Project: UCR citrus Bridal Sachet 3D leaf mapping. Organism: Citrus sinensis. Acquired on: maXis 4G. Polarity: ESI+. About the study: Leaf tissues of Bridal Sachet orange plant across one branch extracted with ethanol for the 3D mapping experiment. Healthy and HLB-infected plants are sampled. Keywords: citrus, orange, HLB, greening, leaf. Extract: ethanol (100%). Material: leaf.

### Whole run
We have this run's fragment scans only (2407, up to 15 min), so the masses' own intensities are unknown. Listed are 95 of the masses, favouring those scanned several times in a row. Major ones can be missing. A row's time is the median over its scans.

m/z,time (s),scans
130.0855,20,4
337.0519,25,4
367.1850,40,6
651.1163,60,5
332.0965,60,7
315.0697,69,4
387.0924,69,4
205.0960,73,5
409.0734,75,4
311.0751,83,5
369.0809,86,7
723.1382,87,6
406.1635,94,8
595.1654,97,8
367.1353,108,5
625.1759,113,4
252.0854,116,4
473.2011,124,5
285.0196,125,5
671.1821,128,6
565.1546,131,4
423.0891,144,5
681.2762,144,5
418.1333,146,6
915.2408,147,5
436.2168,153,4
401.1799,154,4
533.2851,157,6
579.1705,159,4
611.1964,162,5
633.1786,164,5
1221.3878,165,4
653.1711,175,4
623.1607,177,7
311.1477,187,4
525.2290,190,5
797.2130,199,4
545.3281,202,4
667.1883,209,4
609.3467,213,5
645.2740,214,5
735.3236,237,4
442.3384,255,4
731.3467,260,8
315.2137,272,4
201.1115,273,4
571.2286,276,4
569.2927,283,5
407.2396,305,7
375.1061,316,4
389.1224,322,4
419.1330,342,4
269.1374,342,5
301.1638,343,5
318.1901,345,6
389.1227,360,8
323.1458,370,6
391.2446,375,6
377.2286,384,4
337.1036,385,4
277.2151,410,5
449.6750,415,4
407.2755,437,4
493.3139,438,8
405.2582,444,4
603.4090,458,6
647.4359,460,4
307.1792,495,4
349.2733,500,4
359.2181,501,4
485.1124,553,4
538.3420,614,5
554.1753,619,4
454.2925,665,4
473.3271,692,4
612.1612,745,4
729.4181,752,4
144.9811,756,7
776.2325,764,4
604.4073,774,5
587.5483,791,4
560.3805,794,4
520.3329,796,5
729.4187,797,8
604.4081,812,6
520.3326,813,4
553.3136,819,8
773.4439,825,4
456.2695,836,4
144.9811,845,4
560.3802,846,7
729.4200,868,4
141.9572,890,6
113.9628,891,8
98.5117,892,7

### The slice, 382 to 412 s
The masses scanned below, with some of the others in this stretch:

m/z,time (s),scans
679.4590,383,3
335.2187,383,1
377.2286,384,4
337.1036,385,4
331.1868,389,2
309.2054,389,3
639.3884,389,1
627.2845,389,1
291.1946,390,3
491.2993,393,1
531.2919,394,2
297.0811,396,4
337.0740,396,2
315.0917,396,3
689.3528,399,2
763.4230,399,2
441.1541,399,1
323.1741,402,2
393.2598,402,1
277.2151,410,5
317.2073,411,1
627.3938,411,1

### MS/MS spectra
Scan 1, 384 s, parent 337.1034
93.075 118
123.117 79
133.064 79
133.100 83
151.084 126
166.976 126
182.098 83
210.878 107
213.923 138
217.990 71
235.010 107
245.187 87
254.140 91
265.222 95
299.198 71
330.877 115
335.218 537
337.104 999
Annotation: Ion formula probably C18H18NaO5+. Another ion of the same compound would help confirm this.

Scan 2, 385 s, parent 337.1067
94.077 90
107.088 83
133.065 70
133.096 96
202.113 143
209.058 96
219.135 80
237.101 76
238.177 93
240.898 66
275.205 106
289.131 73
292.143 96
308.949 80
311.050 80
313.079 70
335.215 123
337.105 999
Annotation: Ion formula probably C18H18NaO5+. Another ion of the same compound would help confirm this.

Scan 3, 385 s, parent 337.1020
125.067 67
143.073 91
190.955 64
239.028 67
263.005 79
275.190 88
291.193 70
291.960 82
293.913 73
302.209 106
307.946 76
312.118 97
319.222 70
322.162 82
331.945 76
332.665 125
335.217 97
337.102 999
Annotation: Ion formula probably C18H18NaO5+. Another ion of the same compound would help confirm this.

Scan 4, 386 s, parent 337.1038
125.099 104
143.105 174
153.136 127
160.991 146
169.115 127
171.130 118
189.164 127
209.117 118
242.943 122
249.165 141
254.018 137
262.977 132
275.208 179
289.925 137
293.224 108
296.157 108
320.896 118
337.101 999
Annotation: Ion formula probably C18H18NaO5+. Another ion of the same compound would help confirm this.

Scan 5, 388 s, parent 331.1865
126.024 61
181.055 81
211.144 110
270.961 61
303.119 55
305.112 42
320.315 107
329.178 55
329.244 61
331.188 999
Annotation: Ion formula probably C18H28NaO4+. Another ion of the same compound would help confirm this.

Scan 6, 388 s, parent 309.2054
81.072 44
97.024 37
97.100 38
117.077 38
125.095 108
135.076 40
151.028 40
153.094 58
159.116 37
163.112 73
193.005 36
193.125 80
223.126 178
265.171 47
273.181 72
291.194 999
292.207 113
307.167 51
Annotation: Ion formula probably C18H29O4+. Confidence 0.60.
Fragment ions:
- 125.095 C8H13O+
- 163.112 C11H15O+
- 291.194 C18H27O3+ (loss of H2O)

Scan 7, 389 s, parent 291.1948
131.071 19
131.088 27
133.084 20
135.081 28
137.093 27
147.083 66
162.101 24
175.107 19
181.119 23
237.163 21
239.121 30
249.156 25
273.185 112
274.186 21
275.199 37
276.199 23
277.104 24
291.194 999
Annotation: Composition C18H27O3+; not identified further.

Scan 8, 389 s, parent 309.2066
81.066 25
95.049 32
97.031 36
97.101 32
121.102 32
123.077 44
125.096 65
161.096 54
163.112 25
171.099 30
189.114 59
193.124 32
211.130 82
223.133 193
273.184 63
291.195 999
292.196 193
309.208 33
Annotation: Ion C18H29O4+, likely [M+H]+ of C18H28O4; structure open. Confidence 0.78.
Fragment ions:
- 125.096 C8H13O+
- 161.096 C11H13O+
- 223.133 C13H19O3+ (loss of C5H10O)
- 273.184 C18H25O2+ (loss of 2 H2O)
- 291.195 C18H27O3+ (loss of H2O)
- 309.208 C18H29O4+ precursor

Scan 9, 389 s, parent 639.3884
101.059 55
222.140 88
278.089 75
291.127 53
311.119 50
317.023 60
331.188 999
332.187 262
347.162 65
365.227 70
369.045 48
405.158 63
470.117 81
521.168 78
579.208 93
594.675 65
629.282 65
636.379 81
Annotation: Appears at about the same time as scan 8, and together they fit one molecule, C18H28O4, as [M+H]+ there and [2M+Na]+ here. The ion is then C36H56NaO8+.
Fragment ions:
- 101.059 C5H9O2+
- 365.227 C19H34NaO5+

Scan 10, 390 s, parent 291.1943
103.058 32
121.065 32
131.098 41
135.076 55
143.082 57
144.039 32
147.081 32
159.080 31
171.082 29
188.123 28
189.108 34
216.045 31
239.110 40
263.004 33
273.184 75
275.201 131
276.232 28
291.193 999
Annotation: Ion formula probably C18H27O3+.

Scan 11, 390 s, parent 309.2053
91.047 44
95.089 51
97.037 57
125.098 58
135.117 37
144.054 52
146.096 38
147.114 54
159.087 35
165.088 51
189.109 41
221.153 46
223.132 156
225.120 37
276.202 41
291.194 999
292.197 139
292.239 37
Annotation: Ion formula probably C18H29O4+. Confidence 0.59.
Fragment ions:
- 221.153 C14H21O2+ (loss of C4H8O2)
- 223.132 C13H19O3+ (loss of C5H10O)
- 291.194 C18H27O3+ (loss of H2O)

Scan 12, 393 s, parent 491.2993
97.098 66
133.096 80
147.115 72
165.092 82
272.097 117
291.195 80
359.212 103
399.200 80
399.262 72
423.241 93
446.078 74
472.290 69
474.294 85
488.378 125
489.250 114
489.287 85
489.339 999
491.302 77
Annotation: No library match. No confident formula. By mass alone: 133.096 C5H13N2O2+.

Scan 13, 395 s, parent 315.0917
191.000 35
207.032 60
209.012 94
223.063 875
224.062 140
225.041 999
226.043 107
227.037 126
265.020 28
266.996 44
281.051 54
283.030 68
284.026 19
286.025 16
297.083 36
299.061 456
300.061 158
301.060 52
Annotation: Reads as siloxane background ion. Confidence 0.95.

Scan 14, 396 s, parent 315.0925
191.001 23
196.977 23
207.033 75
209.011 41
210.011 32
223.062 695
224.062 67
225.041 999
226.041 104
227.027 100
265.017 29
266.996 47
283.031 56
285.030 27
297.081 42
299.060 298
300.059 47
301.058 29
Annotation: Reads as siloxane background ion. Confidence 0.95.

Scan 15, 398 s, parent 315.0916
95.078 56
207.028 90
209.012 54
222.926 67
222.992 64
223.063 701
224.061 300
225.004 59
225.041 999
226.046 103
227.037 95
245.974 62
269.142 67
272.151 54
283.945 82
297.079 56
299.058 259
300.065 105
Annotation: Reads as siloxane background ion. Confidence 0.95.

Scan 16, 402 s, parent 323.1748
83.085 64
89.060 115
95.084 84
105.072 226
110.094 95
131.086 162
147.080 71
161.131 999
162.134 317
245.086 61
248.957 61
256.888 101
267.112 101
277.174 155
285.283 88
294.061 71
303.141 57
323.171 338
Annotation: Ion C20H23N2O2+, likely [M+H]+ of C20H22N2O2; structure open. Confidence 0.81.
Fragment ions:
- 83.085 C6H11+
- 95.084 C7H11+
- 131.086 C10H11+
- 147.080 C10H11O+
- 161.131 C12H17+
- 267.112 C16H15N2O2+ (loss of C4H8)
- 323.171 C20H23N2O2+ precursor
Candidates for C20H22N2O2 [M+H]+, with the chance of each:
- 14% CC(C)(C)c1ccc(CCOc2ncnc3cc(O)ccc23)cc1 (in silico)
- 86% other

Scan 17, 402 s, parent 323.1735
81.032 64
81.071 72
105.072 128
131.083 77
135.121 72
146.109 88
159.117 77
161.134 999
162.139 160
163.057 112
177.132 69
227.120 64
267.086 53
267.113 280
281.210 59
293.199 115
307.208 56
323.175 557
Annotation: Ion formula probably C20H23N2O2+. Much of the strong signal is not assigned to this ion.

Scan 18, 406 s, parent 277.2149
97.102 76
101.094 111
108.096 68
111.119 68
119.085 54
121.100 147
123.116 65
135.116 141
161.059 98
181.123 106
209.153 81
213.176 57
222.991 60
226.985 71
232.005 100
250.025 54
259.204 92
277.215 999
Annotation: Ion formula probably C18H29O2+.

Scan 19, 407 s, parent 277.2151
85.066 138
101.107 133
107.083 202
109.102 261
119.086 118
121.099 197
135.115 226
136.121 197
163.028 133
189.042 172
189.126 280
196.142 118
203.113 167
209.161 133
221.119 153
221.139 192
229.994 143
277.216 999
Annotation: Ion formula probably C18H29O2+. Much of the strong signal is not assigned to this ion.

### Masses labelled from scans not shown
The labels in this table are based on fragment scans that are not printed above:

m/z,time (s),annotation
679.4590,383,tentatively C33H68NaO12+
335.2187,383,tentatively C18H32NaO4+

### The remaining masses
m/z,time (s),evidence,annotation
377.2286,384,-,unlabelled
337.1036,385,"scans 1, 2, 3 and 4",tentatively C18H18NaO5+
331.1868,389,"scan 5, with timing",probably [M+Na]+ of the molecule that gives 309.2054 (C18H28O4)
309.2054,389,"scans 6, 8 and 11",probably C18H28O4 [M+H]+
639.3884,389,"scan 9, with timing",probably [2M+Na]+ of the molecule that gives 309.2054 (C18H28O4)
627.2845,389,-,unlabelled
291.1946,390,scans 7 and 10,probably C18H27O3+
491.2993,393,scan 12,unlabelled
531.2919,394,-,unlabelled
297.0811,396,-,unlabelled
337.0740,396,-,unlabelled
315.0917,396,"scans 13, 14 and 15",probably a siloxane background ion
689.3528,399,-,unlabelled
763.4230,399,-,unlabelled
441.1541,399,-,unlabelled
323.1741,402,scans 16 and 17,probably C20H22N2O2 [M+H]+
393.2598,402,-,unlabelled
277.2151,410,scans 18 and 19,tentatively C18H29O2+
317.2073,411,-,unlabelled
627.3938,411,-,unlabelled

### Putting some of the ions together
- At 389 s, 3 masses probably come from one molecule, C18H28O4: 309.2054 [M+H]+, 331.1868 [M+Na]+ and 639.3884 [2M+Na]+.